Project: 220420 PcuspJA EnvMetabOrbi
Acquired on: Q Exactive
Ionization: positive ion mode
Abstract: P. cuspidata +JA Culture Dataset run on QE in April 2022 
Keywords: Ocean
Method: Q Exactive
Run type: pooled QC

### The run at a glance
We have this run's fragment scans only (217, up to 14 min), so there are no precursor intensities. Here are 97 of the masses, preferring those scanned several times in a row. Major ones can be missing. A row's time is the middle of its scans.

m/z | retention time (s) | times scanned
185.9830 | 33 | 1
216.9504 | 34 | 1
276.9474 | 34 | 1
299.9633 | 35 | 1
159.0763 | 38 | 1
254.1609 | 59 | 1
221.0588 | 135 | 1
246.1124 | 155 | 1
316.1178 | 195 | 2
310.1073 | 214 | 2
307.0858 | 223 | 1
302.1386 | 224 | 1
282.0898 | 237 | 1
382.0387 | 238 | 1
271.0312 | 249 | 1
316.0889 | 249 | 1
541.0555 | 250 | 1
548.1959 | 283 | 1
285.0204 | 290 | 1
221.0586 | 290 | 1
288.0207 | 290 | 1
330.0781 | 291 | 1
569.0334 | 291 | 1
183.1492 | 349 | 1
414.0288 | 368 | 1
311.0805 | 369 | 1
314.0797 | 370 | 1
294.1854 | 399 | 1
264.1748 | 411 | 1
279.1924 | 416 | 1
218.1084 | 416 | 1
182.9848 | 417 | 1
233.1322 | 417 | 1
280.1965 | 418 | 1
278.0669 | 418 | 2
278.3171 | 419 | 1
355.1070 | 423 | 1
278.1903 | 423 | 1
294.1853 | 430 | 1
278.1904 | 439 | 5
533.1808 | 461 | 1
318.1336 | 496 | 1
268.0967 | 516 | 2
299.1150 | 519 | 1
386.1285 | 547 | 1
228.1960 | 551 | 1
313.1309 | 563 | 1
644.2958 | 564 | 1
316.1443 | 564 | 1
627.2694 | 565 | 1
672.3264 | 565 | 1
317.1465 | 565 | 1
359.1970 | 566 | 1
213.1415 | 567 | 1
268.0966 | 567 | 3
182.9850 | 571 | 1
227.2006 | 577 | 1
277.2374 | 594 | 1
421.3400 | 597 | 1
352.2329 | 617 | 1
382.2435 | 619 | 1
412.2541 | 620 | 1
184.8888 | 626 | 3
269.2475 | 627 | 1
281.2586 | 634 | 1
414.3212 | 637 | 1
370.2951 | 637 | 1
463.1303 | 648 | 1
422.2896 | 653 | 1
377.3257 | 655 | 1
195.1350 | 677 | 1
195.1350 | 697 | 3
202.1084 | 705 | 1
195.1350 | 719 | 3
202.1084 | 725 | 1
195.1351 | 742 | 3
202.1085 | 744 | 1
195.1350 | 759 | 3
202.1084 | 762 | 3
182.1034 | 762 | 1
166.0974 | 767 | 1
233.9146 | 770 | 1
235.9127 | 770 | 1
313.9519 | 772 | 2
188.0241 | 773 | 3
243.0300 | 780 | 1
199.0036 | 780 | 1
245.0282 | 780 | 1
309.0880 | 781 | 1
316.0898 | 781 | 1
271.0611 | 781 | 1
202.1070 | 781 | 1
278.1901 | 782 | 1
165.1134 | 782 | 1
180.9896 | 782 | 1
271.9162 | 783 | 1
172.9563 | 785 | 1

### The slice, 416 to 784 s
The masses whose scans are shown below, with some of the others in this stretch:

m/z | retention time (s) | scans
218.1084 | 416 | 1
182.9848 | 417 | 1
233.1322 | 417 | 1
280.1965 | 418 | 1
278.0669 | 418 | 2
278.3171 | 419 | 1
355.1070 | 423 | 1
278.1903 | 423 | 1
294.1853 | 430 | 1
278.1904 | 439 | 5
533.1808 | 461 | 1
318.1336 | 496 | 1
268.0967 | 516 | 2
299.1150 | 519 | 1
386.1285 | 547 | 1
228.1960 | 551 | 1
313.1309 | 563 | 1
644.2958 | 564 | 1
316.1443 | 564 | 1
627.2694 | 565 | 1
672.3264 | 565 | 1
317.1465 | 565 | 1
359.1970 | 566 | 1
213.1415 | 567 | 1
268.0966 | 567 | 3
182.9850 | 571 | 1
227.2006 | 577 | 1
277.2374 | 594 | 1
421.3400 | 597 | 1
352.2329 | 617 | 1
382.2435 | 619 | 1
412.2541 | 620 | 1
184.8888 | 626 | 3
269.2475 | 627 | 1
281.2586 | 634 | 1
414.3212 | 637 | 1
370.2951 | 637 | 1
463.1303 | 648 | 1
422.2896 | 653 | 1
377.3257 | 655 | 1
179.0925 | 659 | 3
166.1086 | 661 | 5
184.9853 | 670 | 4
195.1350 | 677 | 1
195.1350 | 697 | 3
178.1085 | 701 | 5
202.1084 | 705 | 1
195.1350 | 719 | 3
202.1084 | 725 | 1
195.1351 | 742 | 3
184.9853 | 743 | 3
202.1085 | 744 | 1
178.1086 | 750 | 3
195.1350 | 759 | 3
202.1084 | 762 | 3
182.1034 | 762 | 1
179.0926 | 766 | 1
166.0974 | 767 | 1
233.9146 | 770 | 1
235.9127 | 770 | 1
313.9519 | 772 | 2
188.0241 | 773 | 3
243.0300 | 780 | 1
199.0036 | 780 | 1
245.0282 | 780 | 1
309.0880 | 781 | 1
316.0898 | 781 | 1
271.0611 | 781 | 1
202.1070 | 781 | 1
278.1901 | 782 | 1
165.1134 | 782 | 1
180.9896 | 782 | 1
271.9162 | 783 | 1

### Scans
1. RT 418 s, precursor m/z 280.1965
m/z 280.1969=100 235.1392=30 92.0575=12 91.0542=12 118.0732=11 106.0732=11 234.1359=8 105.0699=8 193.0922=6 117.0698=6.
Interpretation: Neutral losses: C2H7N to 235.1392. No confident formula. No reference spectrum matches.

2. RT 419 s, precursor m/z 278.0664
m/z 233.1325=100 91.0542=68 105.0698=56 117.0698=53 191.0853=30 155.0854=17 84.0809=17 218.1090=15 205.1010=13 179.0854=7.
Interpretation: By mass alone: 117.0698 C9H9+, 105.0698 C8H9+, 91.0542 C7H7+. Often a marker: 91.0542 (benzyl or tropylium); isomers are possible. No confident formula. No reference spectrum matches.

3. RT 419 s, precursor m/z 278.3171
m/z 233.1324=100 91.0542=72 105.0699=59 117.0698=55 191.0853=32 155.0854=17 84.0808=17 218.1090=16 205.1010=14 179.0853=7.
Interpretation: No confident formula. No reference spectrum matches.

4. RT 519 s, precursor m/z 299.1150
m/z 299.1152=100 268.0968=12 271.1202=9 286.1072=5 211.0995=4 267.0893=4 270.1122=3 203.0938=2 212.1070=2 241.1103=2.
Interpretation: Neutral losses: CO to 271.1202, CH4O to 267.0893. No confident formula. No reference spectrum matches.

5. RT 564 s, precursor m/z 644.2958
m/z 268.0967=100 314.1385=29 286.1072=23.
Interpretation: Tentative composition C36H42N3O8+. Another ion of the same compound would help confirm this. Estimated probability 0.52.
Peak assignments: 268.0967 = C16H14NO3+; 286.1072 = C16H16NO4+; 314.1385 = C18H20NO4+

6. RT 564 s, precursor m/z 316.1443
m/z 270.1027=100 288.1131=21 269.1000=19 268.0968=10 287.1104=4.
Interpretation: Neutral losses: C2H4 to 288.1131, C2H6O to 270.1027. Formula candidates: C20H18N3O+ 0.55. If right, neutral C20H17N3O, [M+H]+. Under C20H18N3O+: assigned product ions: 288.1131 C18H14N3O+, 270.1027 C18H12N3+. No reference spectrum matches.

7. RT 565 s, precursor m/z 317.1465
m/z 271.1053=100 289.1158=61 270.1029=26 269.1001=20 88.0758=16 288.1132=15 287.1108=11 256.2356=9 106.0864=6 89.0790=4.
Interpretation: Neutral losses: C2H4 to 289.1158, C2H6O to 271.1053. By mass alone: 106.0864 C4H12NO2+, 88.0758 C4H10NO+. No confident formula. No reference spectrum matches.

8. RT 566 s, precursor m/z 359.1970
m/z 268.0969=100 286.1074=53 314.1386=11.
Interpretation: Tentative composition C20H27N2O4+. Much of the strong signal is not assigned to this ion.

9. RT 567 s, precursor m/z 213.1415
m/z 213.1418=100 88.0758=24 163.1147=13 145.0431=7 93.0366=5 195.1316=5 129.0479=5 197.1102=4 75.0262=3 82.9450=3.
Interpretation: Neutral losses: H2O to 195.1316. No confident formula. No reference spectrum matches.

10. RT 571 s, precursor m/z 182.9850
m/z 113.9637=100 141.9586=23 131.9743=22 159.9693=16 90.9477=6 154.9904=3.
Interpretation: Reads as inorganic or metal-containing ion. Estimated probability 0.80.

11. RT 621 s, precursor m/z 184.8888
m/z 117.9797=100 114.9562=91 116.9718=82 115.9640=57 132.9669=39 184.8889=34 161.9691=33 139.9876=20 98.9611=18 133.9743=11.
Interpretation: Reads as inorganic or metal-containing ion. Estimated probability 0.80.

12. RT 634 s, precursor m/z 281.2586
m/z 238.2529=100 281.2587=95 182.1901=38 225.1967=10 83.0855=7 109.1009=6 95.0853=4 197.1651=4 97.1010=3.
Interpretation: Ion formula C17H33N2O+; adduct and structure open. Estimated probability 0.99.
Peak assignments: 83.0855 = C6H11+ (loss of C11H22N2O); 95.0853 = C7H11+ (loss of C10H22N2O); 109.1009 = C8H13+ (loss of C9H20N2O); 182.1901 = C12H24N+ (loss of C5H9NO); 225.1967 = C13H25N2O+ (loss of C4H8); 238.2529 = C16H32N+ (loss of HNCO); 281.2587 = C17H33N2O+ precursor

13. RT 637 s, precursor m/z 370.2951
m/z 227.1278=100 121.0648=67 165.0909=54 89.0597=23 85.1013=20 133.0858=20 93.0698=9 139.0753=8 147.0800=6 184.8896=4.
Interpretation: Ion C21H40NO4+, likely [M+NH4]+ of C21H36O4; structure open. Estimated probability 0.99. Likely class: Phenol ethers.
Structure candidates for C21H36O4 [M+NH4]+, most likely first: CCCCCCC(C)(C)c1ccc(OCCOCCOCCO)cc1 (0.29); not listed (0.71)
Peak assignments: 85.1013 = C6H13+; 93.0698 = C7H9+; 121.0648 = C8H9O+; 139.0753 = C8H11O2+; 147.0800 = C10H11O+; 165.0909 = C10H13O2+; 227.1278 = C12H19O4+ (loss of C9H21N)

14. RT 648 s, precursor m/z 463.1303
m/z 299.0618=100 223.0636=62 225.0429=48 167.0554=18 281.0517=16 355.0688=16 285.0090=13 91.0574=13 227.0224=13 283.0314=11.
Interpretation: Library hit: CC1CN(c2ccc(OC(F)(F)F)cc2)CC(C)N1S(=O)(=O)c1cccc2c1CC(C(=O)O)C2; C23H25F3N2O5S; [M+H-2H2O]+.
Peak assignments: 91.0574 = C4H11S+; 281.0517 = C16H7F2N2O+ (loss of C7H15FO2S); 299.0618 = C16H9F2N2O2+ (loss of C7H13FOS); 355.0688 = C19H10F3N2O2+

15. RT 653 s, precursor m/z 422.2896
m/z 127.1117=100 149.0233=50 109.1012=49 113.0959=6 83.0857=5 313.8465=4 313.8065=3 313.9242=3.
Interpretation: Tentative composition C24H40NO5+. Estimated probability 0.86.
Peak assignments: 83.0857 = C6H11+; 109.1012 = C8H13+; 113.0959 = C7H13O+; 127.1117 = C8H15O+; 149.0233 = C8H5O3+

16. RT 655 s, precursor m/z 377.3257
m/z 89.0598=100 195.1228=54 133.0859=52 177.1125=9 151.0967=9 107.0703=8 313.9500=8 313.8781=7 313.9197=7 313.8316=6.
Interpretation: Ion C21H45O5+, likely [M+H]+ of C21H44O5; structure open. Estimated probability 0.96. Likely class: Organooxygen compounds.
Structure candidates for C21H44O5 [M+H]+, most likely first: 2-[2-[2-(2-tridecoxyethoxy)ethoxy]ethoxy]ethanol, CCCCCCCCCCCCCOCCOCCOCCOCCO (0.46); 2-[2-[2-[2-(11-methyldodecoxy)ethoxy]ethoxy]ethoxy]ethanol, CC(C)CCCCCCCCCCOCCOCCOCCOCCO (0.03); not listed (0.51)
Peak assignments: 107.0703 = C4H11O3+; 151.0967 = C6H15O4+; 195.1228 = C8H19O5+ (loss of C13H26)

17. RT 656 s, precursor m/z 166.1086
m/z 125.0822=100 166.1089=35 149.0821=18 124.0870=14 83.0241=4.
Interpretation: Ion formula C7H12N5+; adduct and structure open. Estimated probability 1.00.
Peak assignments: 124.0870 = C6H10N3+ (loss of CH2N2); 125.0822 = C5H9N4+ (loss of C2H3N); 149.0821 = C7H9N4+ (loss of NH3); 166.1089 = C7H12N5+ precursor

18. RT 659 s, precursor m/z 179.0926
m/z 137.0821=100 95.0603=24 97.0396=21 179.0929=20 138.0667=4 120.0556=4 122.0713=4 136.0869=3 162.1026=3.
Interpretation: Ion C8H11N4O+, likely [M+H]+ of C8H10N4O; structure open. Estimated probability 0.81.
Peak assignments: 95.0603 = C5H7N2+ (loss of C3H4N2O); 97.0396 = C4H5N2O+ (loss of C4H6N2); 120.0556 = C6H6N3+ (loss of C2H5NO); 137.0821 = C6H9N4+ (loss of C2H2O); 138.0667 = C6H8N3O+ (loss of C2H3N); 179.0929 = C8H11N4O+ precursor

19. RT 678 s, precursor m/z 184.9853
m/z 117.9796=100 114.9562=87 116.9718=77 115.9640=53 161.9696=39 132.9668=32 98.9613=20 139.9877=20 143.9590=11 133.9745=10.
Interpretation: Reads as inorganic or metal-containing ion. Estimated probability 0.80.

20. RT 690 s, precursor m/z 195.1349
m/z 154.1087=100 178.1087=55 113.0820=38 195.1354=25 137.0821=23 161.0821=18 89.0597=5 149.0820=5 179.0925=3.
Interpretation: Ion formula C8H15N6+; adduct and structure open. Estimated probability 0.99.
Peak assignments: 113.0820 = C4H9N4+ (loss of C4H6N2); 137.0821 = C6H9N4+ (loss of C2H6N2); 149.0820 = C7H9N4+ (loss of CH6N2); 154.1087 = C6H12N5+ (loss of C2H3N); 178.1087 = C8H12N5+ (loss of NH3); 195.1354 = C8H15N6+ precursor

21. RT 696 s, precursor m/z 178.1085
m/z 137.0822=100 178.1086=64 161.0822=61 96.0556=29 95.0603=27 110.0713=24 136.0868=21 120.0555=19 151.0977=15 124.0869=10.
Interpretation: Ion formula C8H12N5+; adduct and structure open. Estimated probability 1.00.
Peak assignments: 95.0603 = C5H7N2+ (loss of C3H5N3); 96.0556 = C4H6N3+ (loss of C4H6N2); 110.0713 = C5H8N3+ (loss of C3H4N2); 120.0555 = C6H6N3+ (loss of C2H6N2); 124.0869 = C6H10N3+ (loss of C2H2N2); 136.0868 = C7H10N3+ (loss of CH2N2); 137.0822 = C6H9N4+ (loss of C2H3N); 151.0977 = C7H11N4+ (loss of HCN); 161.0822 = C8H9N4+ (loss of NH3); 178.1086 = C8H12N5+ precursor

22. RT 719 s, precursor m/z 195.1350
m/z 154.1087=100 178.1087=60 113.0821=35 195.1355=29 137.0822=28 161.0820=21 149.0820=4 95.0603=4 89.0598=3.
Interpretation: Ion formula C8H15N6+; adduct and structure open. Estimated probability 0.99.
Peak assignments: 113.0821 = C4H9N4+ (loss of C4H6N2); 137.0822 = C6H9N4+ (loss of C2H6N2); 154.1087 = C6H12N5+ (loss of C2H3N); 178.1087 = C8H12N5+ (loss of NH3); 195.1355 = C8H15N6+ precursor

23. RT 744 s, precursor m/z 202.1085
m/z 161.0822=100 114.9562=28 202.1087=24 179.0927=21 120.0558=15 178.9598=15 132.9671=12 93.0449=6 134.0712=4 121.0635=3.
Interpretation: Ion formula C10H12N5+; adduct and structure open. Estimated probability 0.99.
Peak assignments: 93.0449 = C5H5N2+ (loss of C5H7N3); 120.0558 = C6H6N3+ (loss of C4H6N2); 134.0712 = C7H8N3+ (loss of C3H4N2); 161.0822 = C8H9N4+ (loss of C2H3N); 202.1087 = C10H12N5+ precursor

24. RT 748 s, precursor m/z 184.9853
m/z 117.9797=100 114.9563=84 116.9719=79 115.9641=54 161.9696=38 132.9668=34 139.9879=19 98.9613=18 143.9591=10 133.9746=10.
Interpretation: Reads as inorganic or metal-containing ion. Estimated probability 0.80.

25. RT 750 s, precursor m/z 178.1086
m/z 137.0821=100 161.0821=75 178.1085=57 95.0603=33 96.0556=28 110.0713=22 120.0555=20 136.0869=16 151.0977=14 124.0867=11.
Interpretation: Ion formula C8H12N5+; adduct and structure open. Estimated probability 1.00.
Peak assignments: 95.0603 = C5H7N2+ (loss of C3H5N3); 96.0556 = C4H6N3+ (loss of C4H6N2); 110.0713 = C5H8N3+ (loss of C3H4N2); 120.0555 = C6H6N3+ (loss of C2H6N2); 124.0867 = C6H10N3+ (loss of C2H2N2); 136.0869 = C7H10N3+ (loss of CH2N2); 137.0821 = C6H9N4+ (loss of C2H3N); 151.0977 = C7H11N4+ (loss of HCN); 161.0821 = C8H9N4+ (loss of NH3); 178.1085 = C8H12N5+ precursor

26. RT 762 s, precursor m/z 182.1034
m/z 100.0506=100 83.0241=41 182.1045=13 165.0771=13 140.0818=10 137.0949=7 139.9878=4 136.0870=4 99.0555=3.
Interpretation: Ion C7H12N5O+; neutral C7H11N5O, RDBE 5; structure open.
Peak assignments: 83.0241 = C3H3N2O+ (loss of C4H9N3); 100.0506 = C3H6N3O+ (loss of C4H6N2); 140.0818 = C6H10N3O+ (loss of CH2N2); 165.0771 = C7H9N4O+ (loss of NH3); 182.1045 = C7H12N5O+ precursor

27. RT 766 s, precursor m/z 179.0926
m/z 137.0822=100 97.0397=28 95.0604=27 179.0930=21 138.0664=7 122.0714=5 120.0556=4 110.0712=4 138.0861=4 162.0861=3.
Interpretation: Ion C8H11N4O+, likely [M+H]+ of C8H10N4O; structure open. Estimated probability 0.81.
Peak assignments: 95.0604 = C5H7N2+ (loss of C3H4N2O); 97.0397 = C4H5N2O+ (loss of C4H6N2); 120.0556 = C6H6N3+ (loss of C2H5NO); 122.0714 = C6H8N3+ (loss of C2H3NO); 137.0822 = C6H9N4+ (loss of C2H2O); 138.0664 = C6H8N3O+ (loss of C2H3N); 179.0930 = C8H11N4O+ precursor

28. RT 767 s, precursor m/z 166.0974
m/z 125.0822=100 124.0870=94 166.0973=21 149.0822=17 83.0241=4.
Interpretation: Tentative composition C8H12N3O+. The call may need more than this one scan.

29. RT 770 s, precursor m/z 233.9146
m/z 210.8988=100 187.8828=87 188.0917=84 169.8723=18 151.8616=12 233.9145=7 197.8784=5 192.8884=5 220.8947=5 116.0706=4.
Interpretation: Reads as inorganic or metal-containing ion. Estimated probability 0.80.

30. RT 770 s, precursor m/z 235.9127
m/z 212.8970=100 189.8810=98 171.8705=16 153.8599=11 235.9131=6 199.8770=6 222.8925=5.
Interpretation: Reads as inorganic or metal-containing ion. Estimated probability 0.80.

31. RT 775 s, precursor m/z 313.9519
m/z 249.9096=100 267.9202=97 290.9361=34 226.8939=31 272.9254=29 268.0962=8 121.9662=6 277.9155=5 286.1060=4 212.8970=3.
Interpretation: Reads as inorganic or metal-containing ion. Estimated probability 0.80.

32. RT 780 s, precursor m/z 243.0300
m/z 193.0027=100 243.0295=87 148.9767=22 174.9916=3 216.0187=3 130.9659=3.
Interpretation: Reads as metal adduct ion. Estimated probability 0.58.

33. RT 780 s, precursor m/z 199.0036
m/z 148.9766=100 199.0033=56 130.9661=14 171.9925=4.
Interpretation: Reads as inorganic or metal-containing ion. Estimated probability 0.80.

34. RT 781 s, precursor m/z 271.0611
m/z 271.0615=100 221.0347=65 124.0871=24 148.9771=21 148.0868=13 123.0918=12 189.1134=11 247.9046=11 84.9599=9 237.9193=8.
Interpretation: By mass alone: 124.0871 C6H10N3+, 123.0918 C7H11N2+. No confident formula. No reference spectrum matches.

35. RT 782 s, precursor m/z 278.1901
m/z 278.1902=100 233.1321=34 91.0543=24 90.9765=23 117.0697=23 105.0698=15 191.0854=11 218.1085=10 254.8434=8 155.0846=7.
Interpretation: Ion formula C20H24N+; adduct and structure open. Estimated probability 1.00. Likely class: Dibenzocycloheptenes.
Peak assignments: 91.0543 = C7H7+ (loss of C13H17N); 105.0698 = C8H9+ (loss of C12H15N); 117.0697 = C9H9+ (loss of C11H15N); 155.0846 = C12H11+ (loss of C8H13N); 191.0854 = C15H11+ (loss of C5H13N); 218.1085 = C17H14+•; 233.1321 = C18H17+ (loss of C2H7N); 278.1902 = C20H24N+ precursor

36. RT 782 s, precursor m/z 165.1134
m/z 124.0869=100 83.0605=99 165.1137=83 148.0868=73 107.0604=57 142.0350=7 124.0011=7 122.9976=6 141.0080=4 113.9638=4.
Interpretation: Ion formula C8H13N4+; adduct and structure open. Estimated probability 1.00.
Peak assignments: 83.0605 = C4H7N2+ (loss of C4H6N2); 107.0604 = C6H7N2+ (loss of C2H6N2); 124.0869 = C6H10N3+ (loss of C2H3N); 148.0868 = C8H10N3+ (loss of NH3); 165.1137 = C8H13N4+ precursor

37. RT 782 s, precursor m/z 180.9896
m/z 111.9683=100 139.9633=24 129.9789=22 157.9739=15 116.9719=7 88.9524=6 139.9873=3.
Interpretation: Reads as inorganic or metal-containing ion. Estimated probability 0.80.

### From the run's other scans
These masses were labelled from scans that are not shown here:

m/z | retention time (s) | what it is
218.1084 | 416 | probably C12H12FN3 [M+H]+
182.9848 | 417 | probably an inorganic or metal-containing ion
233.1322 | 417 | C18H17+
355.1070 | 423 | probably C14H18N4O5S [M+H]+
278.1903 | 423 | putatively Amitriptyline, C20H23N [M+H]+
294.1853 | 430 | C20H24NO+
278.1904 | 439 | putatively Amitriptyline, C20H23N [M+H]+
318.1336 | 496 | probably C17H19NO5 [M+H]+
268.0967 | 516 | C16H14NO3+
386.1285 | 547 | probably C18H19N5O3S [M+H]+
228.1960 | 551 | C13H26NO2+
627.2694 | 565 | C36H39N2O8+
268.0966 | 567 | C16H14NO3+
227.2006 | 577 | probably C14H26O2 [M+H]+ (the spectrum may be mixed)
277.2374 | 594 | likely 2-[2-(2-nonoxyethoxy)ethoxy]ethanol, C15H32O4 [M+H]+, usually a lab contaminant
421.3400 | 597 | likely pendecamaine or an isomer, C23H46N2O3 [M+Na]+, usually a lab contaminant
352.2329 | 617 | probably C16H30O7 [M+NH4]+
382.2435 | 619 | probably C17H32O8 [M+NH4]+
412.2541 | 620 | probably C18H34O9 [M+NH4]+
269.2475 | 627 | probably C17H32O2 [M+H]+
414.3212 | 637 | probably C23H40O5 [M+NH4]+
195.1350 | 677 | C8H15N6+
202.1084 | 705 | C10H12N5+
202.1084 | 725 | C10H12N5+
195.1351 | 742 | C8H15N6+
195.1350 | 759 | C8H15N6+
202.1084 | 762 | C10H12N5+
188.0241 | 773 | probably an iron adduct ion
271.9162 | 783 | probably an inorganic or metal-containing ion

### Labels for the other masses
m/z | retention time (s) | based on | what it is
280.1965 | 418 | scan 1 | no label
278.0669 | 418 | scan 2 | no label
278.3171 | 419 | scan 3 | no label
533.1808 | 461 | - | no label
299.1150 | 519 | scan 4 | no label
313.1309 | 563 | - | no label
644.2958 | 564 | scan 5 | tentatively C36H42N3O8+
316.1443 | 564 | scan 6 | no label
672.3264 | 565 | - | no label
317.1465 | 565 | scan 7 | no label
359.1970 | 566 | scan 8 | tentatively C20H27N2O4+ (the spectrum may be mixed)
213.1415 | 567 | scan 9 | no label
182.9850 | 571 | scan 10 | probably an inorganic or metal-containing ion
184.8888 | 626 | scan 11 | probably an inorganic or metal-containing ion
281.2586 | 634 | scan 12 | C17H33N2O+
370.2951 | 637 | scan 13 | probably C21H36O4 [M+NH4]+
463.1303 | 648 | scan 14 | putatively CC1CN(c2ccc(OC(F)(F)F)cc2)CC(C)N1S(=O)(=O)c1cccc2c1CC(C(=O)O)C2, C23H25F3N2O5S [M+H-2H2O]+
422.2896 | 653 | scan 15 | tentatively C24H40NO5+
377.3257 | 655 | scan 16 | probably C21H44O5 [M+H]+
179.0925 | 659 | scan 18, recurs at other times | probably C8H10N4O [M+H]+ (perhaps background, or a peak's tail)
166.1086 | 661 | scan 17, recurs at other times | C7H12N5+ (perhaps background, or a peak's tail)
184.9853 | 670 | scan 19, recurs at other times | probably an inorganic or metal-containing ion (perhaps background, or a peak's tail)
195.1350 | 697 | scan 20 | C8H15N6+
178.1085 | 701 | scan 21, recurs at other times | C8H12N5+ (perhaps background, or a peak's tail)
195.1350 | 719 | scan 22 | C8H15N6+
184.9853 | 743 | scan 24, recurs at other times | probably an inorganic or metal-containing ion (perhaps background, or a peak's tail)
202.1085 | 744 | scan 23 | C10H12N5+
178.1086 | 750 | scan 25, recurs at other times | C8H12N5+ (perhaps background, or a peak's tail)
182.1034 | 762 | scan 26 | C7H12N5O+
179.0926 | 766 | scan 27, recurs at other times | probably C8H10N4O [M+H]+ (perhaps background, or a peak's tail)
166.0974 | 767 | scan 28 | tentatively C8H12N3O+
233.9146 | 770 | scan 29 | probably an inorganic or metal-containing ion
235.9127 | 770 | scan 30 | probably an inorganic or metal-containing ion
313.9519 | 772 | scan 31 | probably an inorganic or metal-containing ion
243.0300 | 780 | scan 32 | probably a metal adduct ion
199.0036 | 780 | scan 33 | probably an inorganic or metal-containing ion
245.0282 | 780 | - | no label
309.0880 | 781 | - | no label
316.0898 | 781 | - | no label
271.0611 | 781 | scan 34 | no label
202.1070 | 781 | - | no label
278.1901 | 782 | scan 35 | C20H24N+
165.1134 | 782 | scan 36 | C8H13N4+
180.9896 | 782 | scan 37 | probably an inorganic or metal-containing ion